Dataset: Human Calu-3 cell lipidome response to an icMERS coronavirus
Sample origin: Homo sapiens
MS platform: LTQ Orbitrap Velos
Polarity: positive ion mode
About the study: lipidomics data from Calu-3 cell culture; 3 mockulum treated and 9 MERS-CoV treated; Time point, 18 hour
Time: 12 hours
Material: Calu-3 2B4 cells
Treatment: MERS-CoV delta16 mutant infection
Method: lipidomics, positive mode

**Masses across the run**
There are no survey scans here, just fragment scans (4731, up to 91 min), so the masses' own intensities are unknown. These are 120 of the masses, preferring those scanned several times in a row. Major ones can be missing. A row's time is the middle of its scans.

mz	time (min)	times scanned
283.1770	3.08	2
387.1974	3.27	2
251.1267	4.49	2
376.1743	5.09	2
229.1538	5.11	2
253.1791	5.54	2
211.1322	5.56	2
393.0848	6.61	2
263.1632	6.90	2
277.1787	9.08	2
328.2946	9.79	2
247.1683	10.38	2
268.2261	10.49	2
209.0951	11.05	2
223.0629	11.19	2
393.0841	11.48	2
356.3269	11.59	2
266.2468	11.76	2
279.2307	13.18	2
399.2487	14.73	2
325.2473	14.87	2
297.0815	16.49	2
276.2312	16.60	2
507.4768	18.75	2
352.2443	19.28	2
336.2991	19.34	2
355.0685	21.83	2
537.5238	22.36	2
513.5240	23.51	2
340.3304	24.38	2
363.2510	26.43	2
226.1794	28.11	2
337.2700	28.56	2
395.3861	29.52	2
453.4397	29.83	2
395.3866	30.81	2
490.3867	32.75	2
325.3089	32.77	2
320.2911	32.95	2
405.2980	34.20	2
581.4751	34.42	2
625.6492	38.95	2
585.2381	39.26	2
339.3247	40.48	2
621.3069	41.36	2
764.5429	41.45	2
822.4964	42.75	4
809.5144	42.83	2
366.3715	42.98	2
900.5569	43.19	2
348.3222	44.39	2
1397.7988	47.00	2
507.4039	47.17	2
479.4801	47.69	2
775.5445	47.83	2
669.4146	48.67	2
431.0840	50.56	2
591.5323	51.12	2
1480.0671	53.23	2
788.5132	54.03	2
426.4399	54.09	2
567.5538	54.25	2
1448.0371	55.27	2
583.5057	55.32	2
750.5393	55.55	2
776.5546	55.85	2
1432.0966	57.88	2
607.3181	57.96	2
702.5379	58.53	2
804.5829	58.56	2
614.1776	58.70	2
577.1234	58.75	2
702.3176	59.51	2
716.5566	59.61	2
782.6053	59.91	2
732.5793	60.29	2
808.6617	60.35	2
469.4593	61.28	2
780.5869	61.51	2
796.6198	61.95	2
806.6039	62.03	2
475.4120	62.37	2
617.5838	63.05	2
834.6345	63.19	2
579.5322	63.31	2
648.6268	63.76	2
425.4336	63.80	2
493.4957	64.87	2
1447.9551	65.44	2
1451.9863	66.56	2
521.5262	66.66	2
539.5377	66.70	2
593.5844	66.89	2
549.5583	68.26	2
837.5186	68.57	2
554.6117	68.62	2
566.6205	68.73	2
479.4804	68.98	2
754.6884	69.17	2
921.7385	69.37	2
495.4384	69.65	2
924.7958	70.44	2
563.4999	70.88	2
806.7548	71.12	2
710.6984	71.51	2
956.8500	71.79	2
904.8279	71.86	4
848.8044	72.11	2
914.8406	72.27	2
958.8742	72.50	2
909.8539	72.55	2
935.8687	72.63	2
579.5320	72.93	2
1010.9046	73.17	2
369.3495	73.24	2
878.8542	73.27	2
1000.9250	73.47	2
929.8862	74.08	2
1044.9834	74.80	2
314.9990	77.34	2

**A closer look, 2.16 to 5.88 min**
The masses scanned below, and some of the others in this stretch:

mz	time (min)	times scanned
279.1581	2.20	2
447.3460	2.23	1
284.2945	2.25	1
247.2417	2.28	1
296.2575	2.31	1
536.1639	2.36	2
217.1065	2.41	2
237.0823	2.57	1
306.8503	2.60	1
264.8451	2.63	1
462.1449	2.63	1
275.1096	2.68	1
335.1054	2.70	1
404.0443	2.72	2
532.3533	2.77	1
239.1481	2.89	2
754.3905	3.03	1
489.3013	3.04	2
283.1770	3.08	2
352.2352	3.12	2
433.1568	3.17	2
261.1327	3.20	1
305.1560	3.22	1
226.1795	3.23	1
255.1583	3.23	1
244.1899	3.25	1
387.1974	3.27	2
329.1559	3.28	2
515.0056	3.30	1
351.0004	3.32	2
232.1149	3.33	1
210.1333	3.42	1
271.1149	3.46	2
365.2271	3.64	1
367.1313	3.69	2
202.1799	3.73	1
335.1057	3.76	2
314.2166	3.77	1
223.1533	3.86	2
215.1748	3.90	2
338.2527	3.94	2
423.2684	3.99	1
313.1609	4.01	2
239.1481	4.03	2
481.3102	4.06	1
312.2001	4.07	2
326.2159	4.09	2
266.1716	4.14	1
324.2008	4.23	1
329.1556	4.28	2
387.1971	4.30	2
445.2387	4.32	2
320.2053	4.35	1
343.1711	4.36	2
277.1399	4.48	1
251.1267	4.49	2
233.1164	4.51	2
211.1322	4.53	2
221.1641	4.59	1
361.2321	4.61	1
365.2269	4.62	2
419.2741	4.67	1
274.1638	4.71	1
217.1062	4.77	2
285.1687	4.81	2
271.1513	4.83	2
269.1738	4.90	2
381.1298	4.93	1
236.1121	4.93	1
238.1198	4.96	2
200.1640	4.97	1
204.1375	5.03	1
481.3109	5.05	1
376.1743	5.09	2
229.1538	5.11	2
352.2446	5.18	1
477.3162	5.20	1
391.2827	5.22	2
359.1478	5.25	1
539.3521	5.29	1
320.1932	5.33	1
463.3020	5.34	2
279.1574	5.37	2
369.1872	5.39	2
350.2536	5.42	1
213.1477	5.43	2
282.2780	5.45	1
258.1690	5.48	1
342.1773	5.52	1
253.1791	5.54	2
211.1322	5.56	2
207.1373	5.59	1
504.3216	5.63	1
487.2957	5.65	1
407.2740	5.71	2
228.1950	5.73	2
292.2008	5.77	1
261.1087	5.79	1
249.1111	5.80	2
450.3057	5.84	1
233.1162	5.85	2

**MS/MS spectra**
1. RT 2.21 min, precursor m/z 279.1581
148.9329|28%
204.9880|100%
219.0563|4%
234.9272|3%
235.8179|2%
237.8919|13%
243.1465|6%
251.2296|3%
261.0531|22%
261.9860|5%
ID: Ion formula probably C16H23O4+. This scan alone may not settle the call. Some main peaks are unassigned, so the spectrum may be mixed.

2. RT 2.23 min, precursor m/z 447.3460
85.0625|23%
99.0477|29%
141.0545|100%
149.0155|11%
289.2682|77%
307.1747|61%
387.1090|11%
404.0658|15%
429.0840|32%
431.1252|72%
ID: Ion formula probably C28H47O4+. This scan alone may not settle the call. Some main peaks are unassigned, so the spectrum may be mixed.

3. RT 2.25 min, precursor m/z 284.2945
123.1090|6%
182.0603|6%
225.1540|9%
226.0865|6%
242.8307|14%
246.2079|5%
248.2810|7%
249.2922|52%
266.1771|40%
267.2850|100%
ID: Ion formula probably C18H38NO+. This scan alone may not settle the call. Some main peaks are unassigned, so the spectrum may be mixed.

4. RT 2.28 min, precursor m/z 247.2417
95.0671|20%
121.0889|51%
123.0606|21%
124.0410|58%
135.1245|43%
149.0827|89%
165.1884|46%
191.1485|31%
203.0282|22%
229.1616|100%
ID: Ion formula probably C18H31+. Possibly formed in the source. Some main peaks are unassigned, so the spectrum may be mixed.

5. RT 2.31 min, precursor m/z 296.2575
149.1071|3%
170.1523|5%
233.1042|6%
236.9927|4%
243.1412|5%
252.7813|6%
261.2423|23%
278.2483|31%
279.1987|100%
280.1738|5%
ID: Ion formula probably C18H34NO2+. Some main peaks are unassigned, so the spectrum may be mixed.

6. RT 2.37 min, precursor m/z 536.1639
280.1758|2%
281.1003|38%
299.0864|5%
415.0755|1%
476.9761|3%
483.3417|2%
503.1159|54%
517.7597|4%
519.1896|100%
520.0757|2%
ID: Reads as siloxane background ion. This scan alone may not settle the call.

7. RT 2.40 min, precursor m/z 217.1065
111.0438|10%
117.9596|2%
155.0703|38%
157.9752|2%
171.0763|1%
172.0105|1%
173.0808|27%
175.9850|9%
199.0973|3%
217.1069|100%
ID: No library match. Tentative formulas, best first: C10H17O5+, score 0.88. If right, neutral C10H16O5, [M+H]+. Assuming C10H17O5+: assigned product ions: 199.0973 C10H15O4+, 173.0808 C8H13O4+, 155.0703 C8H11O3+, 111.0438 C6H7O2+.

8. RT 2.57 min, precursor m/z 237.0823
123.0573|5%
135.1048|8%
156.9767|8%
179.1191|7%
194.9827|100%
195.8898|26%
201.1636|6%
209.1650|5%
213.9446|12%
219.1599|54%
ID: Reads as inorganic or metal-containing ion. This scan alone may not settle the call.

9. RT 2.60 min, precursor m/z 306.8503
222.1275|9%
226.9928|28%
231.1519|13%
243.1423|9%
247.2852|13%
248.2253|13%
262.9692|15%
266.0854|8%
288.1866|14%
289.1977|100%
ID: Reads as inorganic or metal-containing ion. This scan alone may not settle the call.

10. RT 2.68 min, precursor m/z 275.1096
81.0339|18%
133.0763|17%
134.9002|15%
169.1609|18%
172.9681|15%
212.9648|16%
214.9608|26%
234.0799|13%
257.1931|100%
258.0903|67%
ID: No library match. Formula: undetermined. Fragments with one fitting formula: 81.0339 C5H5O+.

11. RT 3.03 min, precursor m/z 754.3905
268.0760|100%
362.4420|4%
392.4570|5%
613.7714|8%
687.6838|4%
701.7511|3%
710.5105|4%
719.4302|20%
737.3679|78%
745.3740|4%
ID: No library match. Tentative formulas, best first: C45H56NO9+, score 0.43. Precursor loses NH3 to 737.3679.

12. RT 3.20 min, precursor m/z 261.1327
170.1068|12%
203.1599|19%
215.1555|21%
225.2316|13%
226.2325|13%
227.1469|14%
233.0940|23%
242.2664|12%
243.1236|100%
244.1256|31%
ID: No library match. Formula: undetermined. Precursor loses H2O to 243.1236, H2S to 227.1469.

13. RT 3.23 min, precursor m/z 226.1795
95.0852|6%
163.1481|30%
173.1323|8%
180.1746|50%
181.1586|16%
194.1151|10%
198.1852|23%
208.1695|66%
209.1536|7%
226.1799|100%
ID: Ion formula C13H24NO2+; adduct and structure open.
Peak assignments:
226.1799 C13H24NO2+ precursor
209.1536 C13H21O2+ (NH3 lost)
208.1695 C13H22NO+ (H2O lost)
198.1852 C12H24NO+ (CO lost)
181.1586 C12H21O+ (CH3NO lost)
180.1746 C12H22N+ (CH2O2 lost)
173.1323 C13H17+ (2 H2O + NH3 lost)
163.1481 C12H19+ (CH5NO2 lost)
95.0852 C7H11+

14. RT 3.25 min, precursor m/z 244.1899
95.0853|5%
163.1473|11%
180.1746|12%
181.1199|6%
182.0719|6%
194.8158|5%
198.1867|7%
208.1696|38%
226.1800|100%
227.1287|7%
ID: Ion C13H26NO3+, likely [M+H]+ of C13H25NO3; structure open.
Peak assignments:
226.1800 C13H24NO2+ (H2O lost)
208.1696 C13H22NO+ (2 H2O lost)
180.1746 C12H22N+ (CH2O2 + H2O lost)
163.1473 C12H19+
95.0853 C7H11+
Structure candidates for C13H25NO3 [M+H]+, most likely first:
13-amino-13-oxotridecanoic acid, NC(=O)CCCCCCCCCCCC(=O)O (in silico) (0.08)
N-Undecanoylglycine, CCCCCCCCCCC(=O)NCC(=O)O (0.05)
NCCCC(=O)CCCCCCCCC(=O)O (in silico) (0.04)
not listed (0.83)

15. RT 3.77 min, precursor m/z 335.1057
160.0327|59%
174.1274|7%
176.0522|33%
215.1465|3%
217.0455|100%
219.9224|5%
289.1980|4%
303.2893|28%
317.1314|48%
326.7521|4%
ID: Ion formula C16H19N2O4S+; adduct and structure open. This scan alone may not settle the call. Some main peaks are unassigned, so the spectrum may be mixed.

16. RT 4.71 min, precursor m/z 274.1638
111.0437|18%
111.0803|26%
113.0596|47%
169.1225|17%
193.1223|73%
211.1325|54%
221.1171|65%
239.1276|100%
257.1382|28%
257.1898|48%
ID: Ion C13H24NO5+, likely [M+NH4]+ of C13H20O5; structure open.
Peak assignments:
257.1382 C13H21O5+ (NH3 lost)
239.1276 C13H19O4+ (H2O + NH3 lost)
221.1171 C13H17O3+ (2 H2O + NH3 lost)
211.1325 C12H19O3+ (CH5NO2 lost)
193.1223 C12H17O2+
169.1225 C10H17O2+
113.0596 C6H9O2+
111.0803 C7H11O+
111.0437 C6H7O2+
Structure candidates for C13H20O5 [M+NH4]+, most likely first:
CC1CC(C)(C2OC(=O)C(C)C(O)C2C)OC1=O (0.37)
CC(=O)C1(C)CC2(O)CC(C)(C(C)=O)OC2(C)O1 (0.08)
not listed (0.55)

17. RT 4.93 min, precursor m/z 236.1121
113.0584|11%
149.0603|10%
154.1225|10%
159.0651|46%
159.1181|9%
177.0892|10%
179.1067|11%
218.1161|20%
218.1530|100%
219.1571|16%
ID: Ion formula probably C9H18NO6+. This scan alone may not settle the call.

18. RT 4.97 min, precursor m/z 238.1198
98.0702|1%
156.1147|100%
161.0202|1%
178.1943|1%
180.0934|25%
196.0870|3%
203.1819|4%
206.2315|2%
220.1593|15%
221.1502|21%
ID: Ion formula probably C11H21KNO2+. This ion alone may not settle the call.

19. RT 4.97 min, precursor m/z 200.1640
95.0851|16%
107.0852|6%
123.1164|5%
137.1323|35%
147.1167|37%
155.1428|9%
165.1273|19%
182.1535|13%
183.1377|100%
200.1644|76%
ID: Ion formula C11H22NO2+; adduct and structure open.
Peak assignments:
200.1644 C11H22NO2+ precursor
183.1377 C11H19O2+ (NH3 lost)
182.1535 C11H20NO+ (H2O lost)
165.1273 C11H17O+ (H2O + NH3 lost)
155.1428 C10H19O+ (CH3NO lost)
147.1167 C11H15+ (2 H2O + NH3 lost)
137.1323 C10H17+ (CH5NO2 lost)
123.1164 C9H15+ (C2H7NO2 lost)
107.0852 C8H11+
95.0851 C7H11+

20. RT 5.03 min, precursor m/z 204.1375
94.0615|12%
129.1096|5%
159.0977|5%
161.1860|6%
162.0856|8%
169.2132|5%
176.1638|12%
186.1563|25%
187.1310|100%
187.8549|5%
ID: Ion formula probably C13H18NO+. This scan alone may not settle the call. Some main peaks are unassigned, so the spectrum may be mixed.

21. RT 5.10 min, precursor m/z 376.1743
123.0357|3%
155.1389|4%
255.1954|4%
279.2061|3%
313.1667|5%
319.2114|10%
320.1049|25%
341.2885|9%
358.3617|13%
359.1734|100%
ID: Ion formula probably C20H26NO6+. This scan alone may not settle the call.
Peak assignments:
359.1734 C20H25NO5+•

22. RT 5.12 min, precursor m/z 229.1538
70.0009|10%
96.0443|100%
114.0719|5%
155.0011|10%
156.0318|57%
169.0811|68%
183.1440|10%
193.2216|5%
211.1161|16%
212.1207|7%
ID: Ion formula probably C11H21N2O3+. This scan alone may not settle the call. Some main peaks are unassigned, so the spectrum may be mixed.

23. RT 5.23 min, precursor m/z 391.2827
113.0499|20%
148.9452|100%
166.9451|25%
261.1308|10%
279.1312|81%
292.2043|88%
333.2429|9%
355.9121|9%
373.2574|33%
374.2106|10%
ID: Ion formula probably C24H39O4+. Some main peaks are unassigned, so the spectrum may be mixed.

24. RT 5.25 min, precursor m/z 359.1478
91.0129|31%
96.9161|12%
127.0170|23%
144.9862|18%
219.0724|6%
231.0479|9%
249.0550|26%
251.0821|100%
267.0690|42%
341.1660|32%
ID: Ion formula probably C20H23O6+. This scan alone may not settle the call. Some main peaks are unassigned, so the spectrum may be mixed.

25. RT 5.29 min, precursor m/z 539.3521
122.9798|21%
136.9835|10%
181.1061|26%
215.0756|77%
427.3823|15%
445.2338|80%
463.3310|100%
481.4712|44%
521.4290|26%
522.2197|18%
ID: Ion formula probably C28H52NaO8+.

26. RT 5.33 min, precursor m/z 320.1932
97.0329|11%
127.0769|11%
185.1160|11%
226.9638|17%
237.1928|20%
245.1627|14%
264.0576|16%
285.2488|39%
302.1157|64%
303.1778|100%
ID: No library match. Formula: undetermined. Precursor loses C2H5NO2 to 245.1627.

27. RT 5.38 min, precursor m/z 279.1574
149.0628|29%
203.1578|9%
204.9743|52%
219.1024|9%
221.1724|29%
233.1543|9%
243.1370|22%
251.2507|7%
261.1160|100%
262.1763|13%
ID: Ion formula C16H23O4+; adduct and structure open. This scan alone may not settle the call. Some main peaks are unassigned, so the spectrum may be mixed.

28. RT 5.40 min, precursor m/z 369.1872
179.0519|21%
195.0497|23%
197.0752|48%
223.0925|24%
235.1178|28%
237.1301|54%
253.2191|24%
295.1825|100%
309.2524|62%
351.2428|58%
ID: Ion formula probably C17H30NaO7+. This scan alone may not settle the call. Some main peaks are unassigned, so the spectrum may be mixed.

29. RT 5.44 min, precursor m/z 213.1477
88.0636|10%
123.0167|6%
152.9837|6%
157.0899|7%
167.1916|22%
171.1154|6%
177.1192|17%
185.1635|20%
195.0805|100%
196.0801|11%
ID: Ion formula C12H21O3+; adduct and structure open. This scan alone may not settle the call. Some main peaks are unassigned, so the spectrum may be mixed.

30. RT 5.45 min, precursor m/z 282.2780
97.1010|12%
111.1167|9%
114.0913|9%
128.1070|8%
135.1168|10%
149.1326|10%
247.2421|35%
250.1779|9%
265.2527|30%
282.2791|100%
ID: A weak lead: FA 18:1 amide, C18H35NO, [M+H]+.
Peak assignments:
282.2791 C18H36NO+ precursor
265.2527 C18H33O+ (NH3 lost)
247.2421 C18H31+ (H2O + NH3 lost)
149.1326 C11H17+
135.1168 C10H15+
128.1070 C7H14NO+
114.0913 C6H12NO+
111.1167 C8H15+
97.1010 C7H13+

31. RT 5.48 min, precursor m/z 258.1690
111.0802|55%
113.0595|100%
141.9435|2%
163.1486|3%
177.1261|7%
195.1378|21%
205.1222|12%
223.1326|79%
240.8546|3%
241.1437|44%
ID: Ion formula C13H24NO4+; adduct and structure open. Likely class: Lactones.
Peak assignments:
241.1437 C13H21O4+ (NH3 lost)
223.1326 C13H19O3+ (H2O + NH3 lost)
205.1222 C13H17O2+ (2 H2O + NH3 lost)
195.1378 C12H19O2+ (CH5NO2 lost)
113.0595 C6H9O2+
111.0802 C7H11O+

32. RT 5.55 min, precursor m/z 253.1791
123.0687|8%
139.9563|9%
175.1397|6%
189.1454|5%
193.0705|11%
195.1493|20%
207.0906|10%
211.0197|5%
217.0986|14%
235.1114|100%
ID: Ion formula probably C15H25O3+. This scan alone may not settle the call. Some main peaks are unassigned, so the spectrum may be mixed.

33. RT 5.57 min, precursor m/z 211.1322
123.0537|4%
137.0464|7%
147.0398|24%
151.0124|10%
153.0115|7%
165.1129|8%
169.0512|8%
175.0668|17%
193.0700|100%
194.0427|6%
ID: Ion formula C12H19O3+; adduct and structure open. This scan alone may not settle the call. Some main peaks are unassigned, so the spectrum may be mixed.

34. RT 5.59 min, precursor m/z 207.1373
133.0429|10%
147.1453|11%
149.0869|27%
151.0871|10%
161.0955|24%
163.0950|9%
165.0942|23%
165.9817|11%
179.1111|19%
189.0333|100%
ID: Ion formula probably C13H19O2+. Some main peaks are unassigned, so the spectrum may be mixed.

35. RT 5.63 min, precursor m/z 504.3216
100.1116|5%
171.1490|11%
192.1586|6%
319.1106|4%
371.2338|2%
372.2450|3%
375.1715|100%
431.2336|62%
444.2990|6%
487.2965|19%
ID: Ion formula probably C29H47NO4P+.
Peak assignments:
487.2965 C29H44O4P+ (NH3 lost)
431.2336 C25H36O4P+ (C4H11N lost)
375.1715 C21H28O4P+
319.1106 C17H20O4P+
Structure candidates for C29H43O4P [M+NH4]+, most likely first:
CC(C)(C)c1cc2c(c(C(C)(C)C)c1)OP(=O)(O)Oc1c(cc(C(C)(C)C)cc1C(C)(C)C)C2 (0.47)
not listed (0.53)

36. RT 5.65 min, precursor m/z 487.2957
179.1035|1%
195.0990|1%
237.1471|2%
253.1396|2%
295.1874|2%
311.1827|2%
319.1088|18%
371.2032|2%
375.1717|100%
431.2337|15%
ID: Tentatively CC(C)(C)c1cc2c(c(C(C)(C)C)c1)OP(=O)(O)Oc1c(cc(C(C)(C)C)cc1C(C)(C)C)C2 (C29H43O4P, [M+H]+). Likely class: Organic phosphoric acids and derivatives.
Peak assignments:
431.2337 C25H36O4P+ (C4H8 lost)
375.1717 C21H28O4P+
319.1088 C17H20O4P+
Structure candidates for C29H43O4P [M+H]+, most likely first:
CC(C)(C)c1cc2c(c(C(C)(C)C)c1)OP(=O)(O)Oc1c(cc(C(C)(C)C)cc1C(C)(C)C)C2 (0.52)
not listed (0.48)

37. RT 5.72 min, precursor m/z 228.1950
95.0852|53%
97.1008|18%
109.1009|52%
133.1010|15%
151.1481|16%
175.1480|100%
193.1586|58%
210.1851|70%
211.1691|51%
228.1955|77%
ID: Ion formula C13H26NO2+; adduct and structure open. Likely class: Fatty Acyls.
Peak assignments:
228.1955 C13H26NO2+ precursor
211.1691 C13H23O2+ (NH3 lost)
210.1851 C13H24NO+ (H2O lost)
193.1586 C13H21O+ (H2O + NH3 lost)
175.1480 C13H19+ (2 H2O + NH3 lost)
151.1481 C11H19+ (C2H7NO2 lost)
133.1010 C10H13+
109.1009 C8H13+
97.1008 C7H13+
95.0852 C7H11+

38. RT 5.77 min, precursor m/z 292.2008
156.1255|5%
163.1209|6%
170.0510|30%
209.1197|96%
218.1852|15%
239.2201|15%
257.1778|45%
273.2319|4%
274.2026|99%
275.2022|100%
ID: Ion formula probably C16H26N3O2+. This scan alone may not settle the call. Some main peaks are unassigned, so the spectrum may be mixed.

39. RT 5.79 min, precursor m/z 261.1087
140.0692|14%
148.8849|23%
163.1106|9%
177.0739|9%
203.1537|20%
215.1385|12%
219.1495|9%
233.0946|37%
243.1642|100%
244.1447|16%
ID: Ion formula probably C13H18NaO4+. This scan alone may not settle the call. Some main peaks are unassigned, so the spectrum may be mixed.

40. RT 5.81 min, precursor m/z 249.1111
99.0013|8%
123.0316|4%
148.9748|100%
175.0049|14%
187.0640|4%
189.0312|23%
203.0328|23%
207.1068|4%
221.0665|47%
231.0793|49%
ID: Ion formula C14H17O4+; adduct and structure open. This scan alone may not settle the call. Some main peaks are unassigned, so the spectrum may be mixed.

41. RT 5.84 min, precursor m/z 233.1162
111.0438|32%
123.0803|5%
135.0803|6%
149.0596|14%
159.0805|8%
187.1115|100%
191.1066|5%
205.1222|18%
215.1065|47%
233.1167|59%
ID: Ion C14H17O3+, likely [M+H]+ of C14H16O3; structure open.
Peak assignments:
233.1167 C14H17O3+ precursor
215.1065 C14H15O2+ (H2O lost)
205.1222 C13H17O2+ (CO lost)
191.1066 C12H15O2+ (C2H2O lost)
187.1115 C13H15O+ (CH2O2 lost)
159.0805 C11H11O+ (C3H6O2 lost)
149.0596 C9H9O2+ (C5H8O lost)
135.0803 C9H11O+ (C5H6O2 lost)
123.0803 C8H11O+
111.0438 C6H7O2+

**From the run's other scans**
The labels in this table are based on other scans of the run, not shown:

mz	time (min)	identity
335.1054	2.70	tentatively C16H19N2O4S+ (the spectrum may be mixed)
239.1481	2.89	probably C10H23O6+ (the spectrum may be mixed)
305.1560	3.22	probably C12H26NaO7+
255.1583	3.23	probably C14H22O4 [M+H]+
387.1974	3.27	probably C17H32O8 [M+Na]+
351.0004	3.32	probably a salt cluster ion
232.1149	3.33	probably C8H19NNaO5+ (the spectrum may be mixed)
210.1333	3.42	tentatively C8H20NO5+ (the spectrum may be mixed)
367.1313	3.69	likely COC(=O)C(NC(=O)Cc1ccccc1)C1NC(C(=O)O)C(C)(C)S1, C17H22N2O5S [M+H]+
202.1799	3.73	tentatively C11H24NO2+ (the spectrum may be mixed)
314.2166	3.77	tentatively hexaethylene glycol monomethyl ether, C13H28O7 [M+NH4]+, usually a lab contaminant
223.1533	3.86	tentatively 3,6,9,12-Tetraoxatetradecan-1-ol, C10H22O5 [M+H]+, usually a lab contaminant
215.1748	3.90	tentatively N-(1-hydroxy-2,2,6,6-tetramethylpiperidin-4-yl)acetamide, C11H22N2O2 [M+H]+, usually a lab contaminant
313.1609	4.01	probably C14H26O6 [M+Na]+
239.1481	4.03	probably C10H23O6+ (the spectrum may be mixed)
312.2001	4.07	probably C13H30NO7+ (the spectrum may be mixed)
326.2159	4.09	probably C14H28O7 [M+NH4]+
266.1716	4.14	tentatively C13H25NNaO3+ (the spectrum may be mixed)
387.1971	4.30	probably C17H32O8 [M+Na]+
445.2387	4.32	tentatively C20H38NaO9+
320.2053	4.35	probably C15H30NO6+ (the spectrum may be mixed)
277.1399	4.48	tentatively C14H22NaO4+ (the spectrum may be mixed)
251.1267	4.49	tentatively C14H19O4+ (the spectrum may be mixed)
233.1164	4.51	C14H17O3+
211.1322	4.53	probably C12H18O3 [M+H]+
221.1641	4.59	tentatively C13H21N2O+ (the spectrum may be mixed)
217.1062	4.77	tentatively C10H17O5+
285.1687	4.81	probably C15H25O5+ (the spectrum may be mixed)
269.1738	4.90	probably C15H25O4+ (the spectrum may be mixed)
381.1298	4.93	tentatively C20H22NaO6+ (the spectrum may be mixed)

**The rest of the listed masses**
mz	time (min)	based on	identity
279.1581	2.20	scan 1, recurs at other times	tentatively C16H23O4+ (the spectrum may be mixed) (perhaps background, or a peak's tail)
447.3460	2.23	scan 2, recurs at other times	tentatively C28H47O4+ (the spectrum may be mixed) (perhaps background, or a peak's tail)
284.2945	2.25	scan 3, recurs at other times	tentatively C18H38NO+ (the spectrum may be mixed) (perhaps background, or a peak's tail)
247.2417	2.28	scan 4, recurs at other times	tentatively C18H31+ (the spectrum may be mixed) (perhaps background, or a peak's tail)
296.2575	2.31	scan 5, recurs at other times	tentatively C18H34NO2+ (the spectrum may be mixed) (perhaps background, or a peak's tail)
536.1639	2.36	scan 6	probably a siloxane background ion
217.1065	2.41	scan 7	not assigned
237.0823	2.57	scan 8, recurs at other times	probably an inorganic or metal-containing ion (perhaps background, or a peak's tail)
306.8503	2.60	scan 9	probably an inorganic or metal-containing ion
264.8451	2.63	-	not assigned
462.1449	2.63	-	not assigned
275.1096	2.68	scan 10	not assigned
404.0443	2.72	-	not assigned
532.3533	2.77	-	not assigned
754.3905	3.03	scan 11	not assigned
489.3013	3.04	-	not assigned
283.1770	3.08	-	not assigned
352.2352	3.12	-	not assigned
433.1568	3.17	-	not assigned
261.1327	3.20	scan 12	not assigned
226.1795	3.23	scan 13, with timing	probably [M+H-H2O]+ of the molecule that gives 244.1899 (C13H25NO3)
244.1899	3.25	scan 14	probably C13H25NO3 [M+H]+
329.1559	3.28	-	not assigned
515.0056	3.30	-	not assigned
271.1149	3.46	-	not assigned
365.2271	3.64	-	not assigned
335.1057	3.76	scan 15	probably C16H19N2O4S+ (the spectrum may be mixed)
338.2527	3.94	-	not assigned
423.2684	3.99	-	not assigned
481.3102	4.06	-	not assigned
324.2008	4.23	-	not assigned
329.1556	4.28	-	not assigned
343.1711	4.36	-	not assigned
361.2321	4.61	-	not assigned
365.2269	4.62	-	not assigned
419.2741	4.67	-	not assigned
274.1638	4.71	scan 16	probably C13H20O5 [M+NH4]+
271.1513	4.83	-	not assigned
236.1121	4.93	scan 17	tentatively C9H18NO6+
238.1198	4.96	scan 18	tentatively C11H21KNO2+
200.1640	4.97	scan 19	C11H22NO2+
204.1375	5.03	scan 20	tentatively C13H18NO+ (the spectrum may be mixed)
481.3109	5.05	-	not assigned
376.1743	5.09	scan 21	tentatively C20H26NO6+
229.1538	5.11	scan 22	tentatively C11H21N2O3+ (the spectrum may be mixed)
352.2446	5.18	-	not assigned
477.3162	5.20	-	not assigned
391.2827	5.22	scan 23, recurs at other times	tentatively C24H39O4+ (the spectrum may be mixed) (perhaps background, or a peak's tail)
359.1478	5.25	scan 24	tentatively C20H23O6+ (the spectrum may be mixed)
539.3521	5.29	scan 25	tentatively C28H52NaO8+
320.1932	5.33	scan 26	not assigned
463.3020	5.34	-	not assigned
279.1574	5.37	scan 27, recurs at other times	probably C16H23O4+ (the spectrum may be mixed) (perhaps background, or a peak's tail)
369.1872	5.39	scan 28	tentatively C17H30NaO7+ (the spectrum may be mixed)
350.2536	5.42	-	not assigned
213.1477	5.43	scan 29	probably C12H21O3+ (the spectrum may be mixed)
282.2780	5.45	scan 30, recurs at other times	tentatively FA 18:1 amide, C18H35NO [M+H]+, usually a lab contaminant (perhaps background, or a peak's tail)
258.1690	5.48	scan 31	C13H24NO4+
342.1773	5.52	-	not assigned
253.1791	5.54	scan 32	tentatively C15H25O3+ (the spectrum may be mixed)
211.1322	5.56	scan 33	probably C12H19O3+ (the spectrum may be mixed)
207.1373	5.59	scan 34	tentatively C13H19O2+ (the spectrum may be mixed)
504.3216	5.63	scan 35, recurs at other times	tentatively C29H47NO4P+ (perhaps background, or a peak's tail)
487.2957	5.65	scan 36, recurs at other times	tentatively CC(C)(C)c1cc2c(c(C(C)(C)C)c1)OP(=O)(O)Oc1c(cc(C(C)(C)C)cc1C(C)(C)C)C2, C29H43O4P [M+H]+, usually a lab contaminant (perhaps background, or a peak's tail)
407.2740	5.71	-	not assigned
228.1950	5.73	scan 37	C13H26NO2+
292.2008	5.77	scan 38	tentatively C16H26N3O2+ (the spectrum may be mixed)
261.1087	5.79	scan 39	tentatively C13H18NaO4+ (the spectrum may be mixed)
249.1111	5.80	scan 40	probably C14H17O4+ (the spectrum may be mixed)
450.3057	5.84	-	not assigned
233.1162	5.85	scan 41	probably C14H16O3 [M+H]+

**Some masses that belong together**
- At 3.25 min, 2 masses probably come from one molecule, C13H25NO3: 244.1899 [M+H]+ and 226.1795 [M+H-H2O]+.